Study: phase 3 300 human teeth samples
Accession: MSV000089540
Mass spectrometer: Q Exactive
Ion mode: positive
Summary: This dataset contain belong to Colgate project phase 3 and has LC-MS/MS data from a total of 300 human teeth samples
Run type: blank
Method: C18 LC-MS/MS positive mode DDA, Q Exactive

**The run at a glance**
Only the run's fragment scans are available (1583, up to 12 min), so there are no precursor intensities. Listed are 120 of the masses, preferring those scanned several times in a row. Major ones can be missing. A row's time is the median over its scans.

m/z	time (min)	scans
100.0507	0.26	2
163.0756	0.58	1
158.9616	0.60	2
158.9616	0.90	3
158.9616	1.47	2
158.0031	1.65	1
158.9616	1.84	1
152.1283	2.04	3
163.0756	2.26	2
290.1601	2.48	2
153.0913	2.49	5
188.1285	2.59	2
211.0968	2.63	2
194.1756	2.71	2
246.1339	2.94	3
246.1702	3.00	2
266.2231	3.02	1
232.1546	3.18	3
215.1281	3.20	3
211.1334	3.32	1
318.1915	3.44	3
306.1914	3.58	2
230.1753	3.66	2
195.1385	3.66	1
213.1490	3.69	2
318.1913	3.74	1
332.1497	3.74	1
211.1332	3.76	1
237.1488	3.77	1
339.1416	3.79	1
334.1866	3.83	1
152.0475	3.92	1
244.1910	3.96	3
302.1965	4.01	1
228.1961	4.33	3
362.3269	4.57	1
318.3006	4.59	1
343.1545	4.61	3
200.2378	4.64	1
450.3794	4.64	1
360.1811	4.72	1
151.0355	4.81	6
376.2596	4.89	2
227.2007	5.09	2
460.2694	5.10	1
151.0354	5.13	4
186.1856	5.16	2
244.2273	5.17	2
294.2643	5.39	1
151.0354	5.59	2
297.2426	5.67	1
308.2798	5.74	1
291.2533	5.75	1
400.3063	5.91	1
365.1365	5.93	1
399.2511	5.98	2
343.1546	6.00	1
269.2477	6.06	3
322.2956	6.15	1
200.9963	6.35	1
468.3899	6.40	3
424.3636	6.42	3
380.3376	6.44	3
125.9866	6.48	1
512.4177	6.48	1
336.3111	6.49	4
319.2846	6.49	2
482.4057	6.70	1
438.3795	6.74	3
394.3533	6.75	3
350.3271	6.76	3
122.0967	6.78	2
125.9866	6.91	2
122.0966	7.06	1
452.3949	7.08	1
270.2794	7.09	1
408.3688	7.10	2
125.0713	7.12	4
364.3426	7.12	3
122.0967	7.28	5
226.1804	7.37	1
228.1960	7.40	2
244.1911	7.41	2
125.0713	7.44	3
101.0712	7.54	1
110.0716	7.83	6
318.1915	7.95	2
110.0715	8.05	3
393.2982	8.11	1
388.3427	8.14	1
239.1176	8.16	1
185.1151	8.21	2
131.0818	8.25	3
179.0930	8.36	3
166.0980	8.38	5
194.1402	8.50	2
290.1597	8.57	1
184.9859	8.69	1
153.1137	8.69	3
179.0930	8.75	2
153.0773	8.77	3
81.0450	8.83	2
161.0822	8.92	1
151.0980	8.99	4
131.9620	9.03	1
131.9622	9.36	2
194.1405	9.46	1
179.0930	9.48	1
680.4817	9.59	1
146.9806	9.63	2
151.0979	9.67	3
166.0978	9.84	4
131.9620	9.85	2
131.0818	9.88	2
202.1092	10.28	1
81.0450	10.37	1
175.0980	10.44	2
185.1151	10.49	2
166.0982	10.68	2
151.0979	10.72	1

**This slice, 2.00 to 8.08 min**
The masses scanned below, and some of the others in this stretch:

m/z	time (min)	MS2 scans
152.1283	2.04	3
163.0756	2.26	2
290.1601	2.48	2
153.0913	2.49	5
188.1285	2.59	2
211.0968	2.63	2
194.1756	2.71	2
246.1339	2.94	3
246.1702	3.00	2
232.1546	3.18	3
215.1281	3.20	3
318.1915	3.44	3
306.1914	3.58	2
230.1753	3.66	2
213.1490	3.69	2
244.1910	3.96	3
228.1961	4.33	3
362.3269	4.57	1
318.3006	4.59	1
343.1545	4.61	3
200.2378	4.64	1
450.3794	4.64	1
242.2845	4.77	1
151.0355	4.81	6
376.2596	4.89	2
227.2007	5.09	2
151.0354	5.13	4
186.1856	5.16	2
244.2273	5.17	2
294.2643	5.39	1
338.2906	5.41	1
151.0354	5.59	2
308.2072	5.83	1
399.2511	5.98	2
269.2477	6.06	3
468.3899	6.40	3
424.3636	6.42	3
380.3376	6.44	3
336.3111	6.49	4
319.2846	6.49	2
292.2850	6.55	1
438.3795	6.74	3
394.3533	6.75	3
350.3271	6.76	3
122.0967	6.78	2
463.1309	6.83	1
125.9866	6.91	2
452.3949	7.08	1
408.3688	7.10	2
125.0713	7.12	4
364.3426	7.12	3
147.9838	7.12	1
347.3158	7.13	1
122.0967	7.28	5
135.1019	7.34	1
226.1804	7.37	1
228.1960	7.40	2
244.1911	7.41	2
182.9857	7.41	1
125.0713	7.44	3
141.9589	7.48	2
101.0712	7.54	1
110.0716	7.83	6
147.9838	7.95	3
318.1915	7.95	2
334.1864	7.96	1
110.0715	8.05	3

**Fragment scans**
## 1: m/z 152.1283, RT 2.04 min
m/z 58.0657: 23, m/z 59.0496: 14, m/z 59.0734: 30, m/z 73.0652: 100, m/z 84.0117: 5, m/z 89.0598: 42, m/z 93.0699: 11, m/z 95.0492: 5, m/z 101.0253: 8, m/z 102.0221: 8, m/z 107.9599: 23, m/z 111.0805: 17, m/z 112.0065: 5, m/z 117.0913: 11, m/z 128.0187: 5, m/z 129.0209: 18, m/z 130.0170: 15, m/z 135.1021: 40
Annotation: Ion formula C6H18NO3+; adduct and structure open.
Assigned peaks: 59.0496: C3H7O+; 73.0652: C4H9O+; 89.0598: C4H9O2+; 117.0913: C6H13O2+; 135.1021: C6H15O3+

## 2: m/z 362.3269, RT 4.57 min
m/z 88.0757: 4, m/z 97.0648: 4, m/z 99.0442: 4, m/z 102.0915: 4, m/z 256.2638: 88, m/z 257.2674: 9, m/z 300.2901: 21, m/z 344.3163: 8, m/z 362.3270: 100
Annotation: Ion formula C20H44NO4+; adduct and structure open.
Assigned peaks: 97.0648: C6H9O+; 99.0442: C5H7O2+; 102.0915: C5H12NO+; 256.2638: C16H34NO+; 300.2901: C18H38NO2+; 344.3163: C20H42NO3+; 362.3270: precursor

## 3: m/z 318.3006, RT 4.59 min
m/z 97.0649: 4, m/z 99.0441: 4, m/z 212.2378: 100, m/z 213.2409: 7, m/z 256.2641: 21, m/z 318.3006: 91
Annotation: Ion formula C18H40NO3+; adduct and structure open. Class: Organonitrogen compounds.
Assigned peaks: 97.0649: C6H9O+; 212.2378: C14H30N+; 256.2641: C16H34NO+; 318.3006: precursor

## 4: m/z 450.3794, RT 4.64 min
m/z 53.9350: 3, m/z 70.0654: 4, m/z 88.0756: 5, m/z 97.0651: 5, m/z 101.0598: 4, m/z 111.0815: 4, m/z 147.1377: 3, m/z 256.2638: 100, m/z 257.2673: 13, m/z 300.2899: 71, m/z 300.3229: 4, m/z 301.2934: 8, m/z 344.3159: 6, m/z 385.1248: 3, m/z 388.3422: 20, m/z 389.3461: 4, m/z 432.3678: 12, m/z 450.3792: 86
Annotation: Ion formula C24H52NO6+; adduct and structure open.
Assigned peaks: 88.0756: C4H10NO+; 97.0651: C6H9O+; 256.2638: C16H34NO+; 300.2899: C18H38NO2+; 344.3159: C20H42NO3+; 388.3422: C22H46NO4+; 450.3792: precursor

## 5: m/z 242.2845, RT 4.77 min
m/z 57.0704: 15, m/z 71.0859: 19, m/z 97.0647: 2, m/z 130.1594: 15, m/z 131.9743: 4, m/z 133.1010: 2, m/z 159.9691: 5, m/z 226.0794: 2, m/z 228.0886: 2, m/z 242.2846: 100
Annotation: Ion formula C16H36N+; adduct and structure open. Class: Organonitrogen compounds.
Assigned peaks: 57.0704: C4H9+; 71.0859: C5H11+; 130.1594: C8H20N+; 242.2846: precursor

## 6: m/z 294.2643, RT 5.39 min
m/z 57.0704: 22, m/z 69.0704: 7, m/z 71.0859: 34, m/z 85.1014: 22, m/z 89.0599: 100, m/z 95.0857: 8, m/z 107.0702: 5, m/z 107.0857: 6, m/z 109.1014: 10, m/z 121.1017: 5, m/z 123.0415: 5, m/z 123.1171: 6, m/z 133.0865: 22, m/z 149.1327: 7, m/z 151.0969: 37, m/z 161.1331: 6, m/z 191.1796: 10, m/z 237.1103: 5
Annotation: Likely formula C15H32O4 ([M+NH4]+, ion C15H36NO4+). Class: Organooxygen compounds.
Ranked candidates for C15H32O4 [M+NH4]+: 2-[2-(2-nonoxyethoxy)ethoxy]ethanol, CCCCCCCCCOCCOCCOCCO: 0.52; 2-[2-[2-(7-methyloctoxy)ethoxy]ethoxy]ethanol, CC(C)CCCCCCOCCOCCOCCO: 0.03; other: 0.45
Assigned peaks: 57.0704: C4H9+; 69.0704: C5H9+; 71.0859: C5H11+; 85.1014: C6H13+; 95.0857: C7H11+; 107.0702: C4H11O3+; 107.0857: C8H11+; 109.1014: C8H13+; 121.1017: C9H13+; 123.1171: C9H15+; 149.1327: C11H17+; 151.0969: C6H15O4+; 161.1331: C12H17+; 191.1796: C14H23+

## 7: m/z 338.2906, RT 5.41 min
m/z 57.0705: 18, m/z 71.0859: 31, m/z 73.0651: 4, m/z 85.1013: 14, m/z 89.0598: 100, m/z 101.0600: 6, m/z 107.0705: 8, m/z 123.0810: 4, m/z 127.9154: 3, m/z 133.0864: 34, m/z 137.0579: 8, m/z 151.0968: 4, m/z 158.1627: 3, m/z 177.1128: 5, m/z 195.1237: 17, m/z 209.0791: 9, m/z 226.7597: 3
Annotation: Likely formula C17H36O5 ([M+NH4]+, ion C17H40NO5+).
Ranked candidates for C17H36O5 [M+NH4]+: 2-[2-[2-(2-nonoxyethoxy)ethoxy]ethoxy]ethanol, CCCCCCCCCOCCOCCOCCOCCO: 0.29; 2-[2-[2-[2-(7-methyloctoxy)ethoxy]ethoxy]ethoxy]ethanol, CC(C)CCCCCCOCCOCCOCCOCCO: 0.18; 2-[2-[2-[2-(6-methyloctoxy)ethoxy]ethoxy]ethoxy]ethanol, CCC(C)CCCCCOCCOCCOCCOCCO: 0.09; other: 0.44
Assigned peaks: 57.0705: C4H9+; 71.0859: C5H11+; 73.0651: C4H9O+; 85.1013: C6H13+; 101.0600: C5H9O2+; 107.0705: C4H11O3+; 123.0810: C8H11O+; 151.0968: C6H15O4+; 195.1237: C8H19O5+

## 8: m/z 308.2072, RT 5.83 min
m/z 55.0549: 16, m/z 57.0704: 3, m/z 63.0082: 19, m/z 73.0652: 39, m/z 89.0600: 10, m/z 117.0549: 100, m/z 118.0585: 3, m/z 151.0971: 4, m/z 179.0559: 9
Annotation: Likely formula C14H26O6 ([M+NH4]+, ion C14H30NO6+).
Ranked candidates for C14H26O6 [M+NH4]+: CC(OC(=O)OC(C)(C)C)C(C)OC(=O)OC(C)(C)C: 0.11; CC(C)(C)OC(=O)OCCCCOC(=O)OC(C)(C)C (in silico): 0.08; butan-2-yl 3-butan-2-yloxycarbonyloxybutan-2-yl carbonate, CCC(C)OC(=O)OC(C)C(C)OC(=O)OC(C)CC: 0.04; other: 0.77
Assigned peaks: 55.0549: C4H7+; 63.0082: CH3O3+; 73.0652: C4H9O+; 89.0600: C4H9O2+; 117.0549: C5H9O3+; 151.0971: C6H15O4+; 179.0559: C6H11O6+

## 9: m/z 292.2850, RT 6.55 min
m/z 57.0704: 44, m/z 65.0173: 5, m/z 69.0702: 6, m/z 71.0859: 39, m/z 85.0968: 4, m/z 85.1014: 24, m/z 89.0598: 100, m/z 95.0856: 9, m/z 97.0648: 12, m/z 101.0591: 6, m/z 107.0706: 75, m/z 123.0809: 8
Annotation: Likely formula C16H34O3 ([M+NH4]+, ion C16H38NO3+). Class: Organooxygen compounds.
Ranked candidates for C16H34O3 [M+NH4]+: 2-(2-dodecoxyethoxy)ethanol, CCCCCCCCCCCCOCCOCCO: 0.10; other: 0.90
Assigned peaks: 57.0704: C4H9+; 69.0702: C5H9+; 71.0859: C5H11+; 85.1014: C6H13+; 95.0856: C7H11+; 97.0648: C6H9O+; 101.0591: C5H9O2+; 107.0706: C4H11O3+

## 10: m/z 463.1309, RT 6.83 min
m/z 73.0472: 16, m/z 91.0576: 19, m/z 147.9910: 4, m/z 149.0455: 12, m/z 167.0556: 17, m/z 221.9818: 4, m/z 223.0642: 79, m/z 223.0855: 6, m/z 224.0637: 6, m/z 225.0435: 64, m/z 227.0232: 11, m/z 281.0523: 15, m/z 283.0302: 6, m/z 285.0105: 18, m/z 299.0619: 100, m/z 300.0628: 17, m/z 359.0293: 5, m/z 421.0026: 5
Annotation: [M+H-2H2O]+ of C23H25F3N2O5S; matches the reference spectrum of CC1CN(c2ccc(OC(F)(F)F)cc2)CC(C)N1S(=O)(=O)c1cccc2c1CC(C(=O)O)C2.
Assigned peaks: 91.0576: C4H11S+; 281.0523: C16H7F2N2O+; 299.0619: C16H13NO3S+•

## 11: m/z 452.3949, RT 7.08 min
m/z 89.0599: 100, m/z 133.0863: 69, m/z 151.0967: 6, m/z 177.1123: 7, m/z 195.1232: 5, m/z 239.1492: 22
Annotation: Likely CCCCCCCCCCCCCCOCCOCCOCCOCCOCCO or a close isomer (C24H50O6, [M+NH4]+). Class: Organooxygen compounds.
Assigned peaks: 151.0967: C6H15O4+; 195.1232: C8H19O5+; 239.1492: C10H23O6+

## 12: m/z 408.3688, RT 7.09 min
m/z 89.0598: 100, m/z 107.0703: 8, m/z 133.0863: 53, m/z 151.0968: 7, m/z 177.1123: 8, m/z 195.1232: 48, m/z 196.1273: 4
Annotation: [M+NH4]+ of C22H46O5; a weak lead is 2-[2-[2-(2-tetradecoxyethoxy)ethoxy]ethoxy]ethanol, CCCCCCCCCCCCCCOCCOCCOCCOCCO or something close to it.
Assigned peaks: 107.0703: C4H11O3+; 151.0968: C6H15O4+; 195.1232: C8H19O5+

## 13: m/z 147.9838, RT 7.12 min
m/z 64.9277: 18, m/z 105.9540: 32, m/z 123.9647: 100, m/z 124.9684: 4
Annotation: Likely inorganic or metal-containing ion.

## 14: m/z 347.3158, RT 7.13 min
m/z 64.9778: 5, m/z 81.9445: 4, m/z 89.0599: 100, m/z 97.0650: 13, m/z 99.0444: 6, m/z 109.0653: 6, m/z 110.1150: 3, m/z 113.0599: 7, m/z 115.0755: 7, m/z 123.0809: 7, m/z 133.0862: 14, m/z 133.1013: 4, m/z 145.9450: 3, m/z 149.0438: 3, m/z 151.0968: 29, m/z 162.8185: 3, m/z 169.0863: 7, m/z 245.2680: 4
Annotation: [M+H]+ of C20H42O4; a weak lead is 2-[2-(2-tetradecoxyethoxy)ethoxy]ethanol, CCCCCCCCCCCCCCOCCOCCOCCO or something close to it.
Assigned peaks: 97.0650: C6H9O+; 99.0444: C5H7O2+; 109.0653: C7H9O+; 113.0599: C6H9O2+; 115.0755: C6H11O2+; 123.0809: C8H11O+; 151.0968: C6H15O4+

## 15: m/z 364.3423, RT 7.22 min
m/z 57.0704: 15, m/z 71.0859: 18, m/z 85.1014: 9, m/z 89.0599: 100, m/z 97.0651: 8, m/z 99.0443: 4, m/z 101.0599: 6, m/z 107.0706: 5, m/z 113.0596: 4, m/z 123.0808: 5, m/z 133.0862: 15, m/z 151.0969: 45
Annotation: Elutes with scan 14, and the two masses fit one molecule, C20H42O4, as [M+H]+ there and [M+NH4]+ here. [M+NH4]+ of C20H42O4; a weak lead is 2-[2-(2-tetradecoxyethoxy)ethoxy]ethanol, CCCCCCCCCCCCCCOCCOCCOCCO or something close to it. Class: Organooxygen compounds.
Assigned peaks: 57.0704: C4H9+; 71.0859: C5H11+; 85.1014: C6H13+; 97.0651: C6H9O+; 101.0599: C5H9O2+; 107.0706: C4H11O3+; 123.0808: C8H11O+; 151.0969: C6H15O4+

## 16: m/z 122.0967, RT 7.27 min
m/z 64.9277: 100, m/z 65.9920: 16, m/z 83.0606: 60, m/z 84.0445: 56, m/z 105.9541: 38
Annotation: Best ion formula, uncertain: C8H12N+. A better scan would help confirm this. Much of the strong signal is not assigned to this ion.

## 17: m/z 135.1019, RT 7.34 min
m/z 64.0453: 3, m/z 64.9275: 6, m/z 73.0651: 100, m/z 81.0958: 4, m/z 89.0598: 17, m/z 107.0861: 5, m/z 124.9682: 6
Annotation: [M+H]+ of C6H14O3; a weak lead is 2-(2-Ethoxyethoxy)ethanol, CCOCCOCCO or something close to it.
Ranked candidates for C6H14O3 [M+H]+: 2-(2-Ethoxyethoxy)ethanol, CCOCCOCCO: 0.47; other: 0.53
Assigned peaks: 73.0651: C4H9O+; 89.0598: C4H9O2+

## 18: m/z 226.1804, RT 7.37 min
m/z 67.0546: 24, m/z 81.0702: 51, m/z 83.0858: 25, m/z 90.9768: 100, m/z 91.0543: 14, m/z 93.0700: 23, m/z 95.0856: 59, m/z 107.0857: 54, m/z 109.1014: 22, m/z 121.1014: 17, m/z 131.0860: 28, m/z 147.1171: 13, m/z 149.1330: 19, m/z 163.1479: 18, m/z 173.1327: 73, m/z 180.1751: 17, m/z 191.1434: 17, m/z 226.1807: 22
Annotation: Ion formula C13H24NO2+; adduct and structure open.
Assigned peaks: 67.0546: C5H7+; 81.0702: C6H9+; 83.0858: C6H11+; 91.0543: C7H7+; 93.0700: C7H9+; 95.0856: C7H11+; 107.0857: C8H11+; 109.1014: C8H13+; 121.1014: C9H13+; 131.0860: C10H11+; 147.1171: C11H15+; 149.1330: C11H17+; 163.1479: C12H19+; 173.1327: C13H17+; 180.1751: C12H22N+; 191.1434: C13H19O+; 226.1807: precursor

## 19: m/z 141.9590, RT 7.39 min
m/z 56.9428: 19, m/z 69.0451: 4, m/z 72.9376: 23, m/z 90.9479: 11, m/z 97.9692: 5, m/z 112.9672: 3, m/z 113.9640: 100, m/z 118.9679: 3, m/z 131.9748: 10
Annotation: Likely inorganic or metal-containing ion.

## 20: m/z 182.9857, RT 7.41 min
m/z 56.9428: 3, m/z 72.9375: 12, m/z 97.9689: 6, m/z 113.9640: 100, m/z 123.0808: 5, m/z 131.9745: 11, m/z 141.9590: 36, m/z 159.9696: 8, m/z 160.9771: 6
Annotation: Likely inorganic or metal-containing ion.

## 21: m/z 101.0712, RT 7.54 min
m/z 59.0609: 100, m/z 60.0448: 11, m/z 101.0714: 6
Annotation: Likely formula C4H8N2O ([M+H]+, ion C4H9N2O+).
Ranked candidates for C4H8N2O [M+H]+: N-(1-aminoethylidene)acetamide, CC(=O)N=C(C)N: 0.06; N'-ethenylacetohydrazide, C=CNNC(C)=O: 0.05; other: 0.89
Assigned peaks: 59.0609: C2H7N2+; 60.0448: C2H6NO+; 101.0714: precursor

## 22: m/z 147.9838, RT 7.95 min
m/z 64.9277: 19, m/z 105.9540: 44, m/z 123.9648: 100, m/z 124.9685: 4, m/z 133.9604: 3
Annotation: Likely inorganic or metal-containing ion.

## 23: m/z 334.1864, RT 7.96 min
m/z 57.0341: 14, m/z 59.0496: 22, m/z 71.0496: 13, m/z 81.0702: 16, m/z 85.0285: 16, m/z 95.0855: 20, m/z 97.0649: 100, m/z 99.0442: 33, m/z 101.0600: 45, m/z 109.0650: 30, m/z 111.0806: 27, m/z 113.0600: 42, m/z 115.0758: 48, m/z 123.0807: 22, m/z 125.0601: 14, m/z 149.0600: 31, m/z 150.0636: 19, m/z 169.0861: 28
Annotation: Likely formula C15H24O7 ([M+NH4]+, ion C15H28NO7+).
Ranked candidates for C15H24O7 [M+NH4]+: CC1(C)OCC(C2OC(C)(C)OC2C2OC(C)(C)OC2=O)O1: 0.11; other: 0.89
Assigned peaks: 57.0341: C3H5O+; 59.0496: C3H7O+; 71.0496: C4H7O+; 81.0702: C6H9+; 85.0285: C4H5O2+; 95.0855: C7H11+; 97.0649: C6H9O+; 99.0442: C5H7O2+; 101.0600: C5H9O2+; 109.0650: C7H9O+; 111.0806: C7H11O+; 113.0600: C6H9O2+; 115.0758: C6H11O2+; 123.0807: C8H11O+; 125.0601: C7H9O2+; 149.0600: C9H9O2+; 169.0861: C9H13O3+

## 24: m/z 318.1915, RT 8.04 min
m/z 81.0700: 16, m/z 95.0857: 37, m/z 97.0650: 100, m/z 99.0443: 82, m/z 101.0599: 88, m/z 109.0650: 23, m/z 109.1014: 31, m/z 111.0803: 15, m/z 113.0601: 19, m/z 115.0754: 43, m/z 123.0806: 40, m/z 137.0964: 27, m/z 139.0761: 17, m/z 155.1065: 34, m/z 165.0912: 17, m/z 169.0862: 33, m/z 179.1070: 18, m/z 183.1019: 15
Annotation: Likely formula C15H24O6 ([M+NH4]+, ion C15H28NO6+).
Ranked candidates for C15H24O6 [M+NH4]+: CC=COC1C(C2COC(C)(C)O2)OC2OC(C)(C)OC21: 0.11; other: 0.89
Assigned peaks: 81.0700: C6H9+; 95.0857: C7H11+; 97.0650: C6H9O+; 99.0443: C5H7O2+; 101.0599: C5H9O2+; 109.0650: C7H9O+; 109.1014: C8H13+; 111.0803: C7H11O+; 113.0601: C6H9O2+; 115.0754: C6H11O2+; 123.0806: C8H11O+; 137.0964: C9H13O+; 139.0761: C8H11O2+; 155.1065: C9H15O2+; 165.0912: C10H13O2+; 169.0862: C9H13O3+; 183.1019: C10H15O3+

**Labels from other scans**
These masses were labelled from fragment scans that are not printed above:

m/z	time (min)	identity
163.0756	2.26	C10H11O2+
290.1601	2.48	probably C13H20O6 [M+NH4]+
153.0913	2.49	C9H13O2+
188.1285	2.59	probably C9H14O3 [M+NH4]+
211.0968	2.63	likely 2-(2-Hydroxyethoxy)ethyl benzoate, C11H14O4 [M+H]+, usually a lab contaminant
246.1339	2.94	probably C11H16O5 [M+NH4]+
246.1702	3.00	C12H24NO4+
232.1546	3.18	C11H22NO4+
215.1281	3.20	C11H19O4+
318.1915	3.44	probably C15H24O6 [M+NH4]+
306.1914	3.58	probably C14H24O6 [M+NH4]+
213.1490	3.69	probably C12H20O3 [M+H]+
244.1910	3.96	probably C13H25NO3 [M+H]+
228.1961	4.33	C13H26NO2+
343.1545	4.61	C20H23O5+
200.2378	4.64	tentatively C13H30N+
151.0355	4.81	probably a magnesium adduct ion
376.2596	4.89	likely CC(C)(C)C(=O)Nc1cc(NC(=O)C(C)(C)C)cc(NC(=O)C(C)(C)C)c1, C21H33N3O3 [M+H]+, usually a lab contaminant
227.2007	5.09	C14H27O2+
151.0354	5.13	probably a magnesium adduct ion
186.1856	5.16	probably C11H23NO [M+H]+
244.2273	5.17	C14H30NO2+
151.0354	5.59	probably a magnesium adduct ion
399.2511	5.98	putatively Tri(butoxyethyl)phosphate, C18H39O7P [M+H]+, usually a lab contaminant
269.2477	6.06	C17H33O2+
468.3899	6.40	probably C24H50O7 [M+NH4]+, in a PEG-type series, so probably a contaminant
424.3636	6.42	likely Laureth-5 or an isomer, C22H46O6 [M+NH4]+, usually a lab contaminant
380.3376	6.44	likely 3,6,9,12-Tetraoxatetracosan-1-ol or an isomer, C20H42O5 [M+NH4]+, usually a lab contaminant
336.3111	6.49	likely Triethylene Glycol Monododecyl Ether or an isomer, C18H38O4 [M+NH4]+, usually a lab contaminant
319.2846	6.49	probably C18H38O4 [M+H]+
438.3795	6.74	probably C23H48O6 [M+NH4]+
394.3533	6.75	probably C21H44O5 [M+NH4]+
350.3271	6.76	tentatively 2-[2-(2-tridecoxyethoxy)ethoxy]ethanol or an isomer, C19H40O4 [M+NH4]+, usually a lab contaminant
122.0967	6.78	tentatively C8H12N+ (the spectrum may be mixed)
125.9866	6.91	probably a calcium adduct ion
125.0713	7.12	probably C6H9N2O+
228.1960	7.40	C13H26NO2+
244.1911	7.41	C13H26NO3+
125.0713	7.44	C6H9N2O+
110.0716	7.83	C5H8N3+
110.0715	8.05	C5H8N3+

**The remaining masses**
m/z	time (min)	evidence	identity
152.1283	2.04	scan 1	C6H18NO3+
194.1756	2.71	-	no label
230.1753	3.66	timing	probably [M+NH4]+ of the molecule that gives 213.1490 (C12H20O3)
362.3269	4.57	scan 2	C20H44NO4+
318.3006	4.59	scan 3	C18H40NO3+
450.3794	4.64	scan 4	C24H52NO6+
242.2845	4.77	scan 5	C16H36N+
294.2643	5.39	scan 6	probably C15H32O4 [M+NH4]+
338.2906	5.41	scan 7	probably C17H36O5 [M+NH4]+
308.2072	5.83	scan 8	probably C14H26O6 [M+NH4]+
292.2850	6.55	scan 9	probably C16H34O3 [M+NH4]+, in a PEG-type series, so probably a contaminant
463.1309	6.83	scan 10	putatively CC1CN(c2ccc(OC(F)(F)F)cc2)CC(C)N1S(=O)(=O)c1cccc2c1CC(C(=O)O)C2, C23H25F3N2O5S [M+H-2H2O]+
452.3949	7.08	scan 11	likely CCCCCCCCCCCCCCOCCOCCOCCOCCOCCO or an isomer, C24H50O6 [M+NH4]+, usually a lab contaminant
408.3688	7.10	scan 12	tentatively 2-[2-[2-(2-tetradecoxyethoxy)ethoxy]ethoxy]ethanol or an isomer, C22H46O5 [M+NH4]+, usually a lab contaminant
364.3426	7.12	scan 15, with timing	probably [M+NH4]+ of the molecule that gives 347.3158 (tentatively 2-[2-(2-tetradecoxyethoxy)ethoxy]ethanol or an isomer), usually a lab contaminant
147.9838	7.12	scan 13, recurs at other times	probably an inorganic or metal-containing ion (perhaps background, or a peak's tail)
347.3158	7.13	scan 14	tentatively 2-[2-(2-tetradecoxyethoxy)ethoxy]ethanol or an isomer, C20H42O4 [M+H]+, usually a lab contaminant
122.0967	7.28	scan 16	tentatively C8H12N+ (the spectrum may be mixed)
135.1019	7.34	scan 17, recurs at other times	tentatively 2-(2-Ethoxyethoxy)ethanol or an isomer, C6H14O3 [M+H]+, usually a lab contaminant (perhaps background, or a peak's tail)
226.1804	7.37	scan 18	C13H24NO2+
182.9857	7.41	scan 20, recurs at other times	probably an inorganic or metal-containing ion (perhaps background, or a peak's tail)
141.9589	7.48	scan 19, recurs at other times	probably an inorganic or metal-containing ion (perhaps background, or a peak's tail)
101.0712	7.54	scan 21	probably C4H8N2O [M+H]+
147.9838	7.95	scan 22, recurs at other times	probably an inorganic or metal-containing ion (perhaps background, or a peak's tail)
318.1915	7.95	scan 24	probably C15H24O6 [M+NH4]+
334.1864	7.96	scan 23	probably C15H24O7 [M+NH4]+

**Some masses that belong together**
- At 3.69 min, 2 masses probably come from one molecule, C12H20O3: 213.1490 [M+H]+ and 230.1753 [M+NH4]+.
- At 7.13 min, 2 masses probably come from one molecule, tentatively 2-[2-(2-tetradecoxyethoxy)ethoxy]ethanol or an isomer (C20H42O4), usually a lab contaminant: 347.3158 [M+H]+ and 364.3426 [M+NH4]+.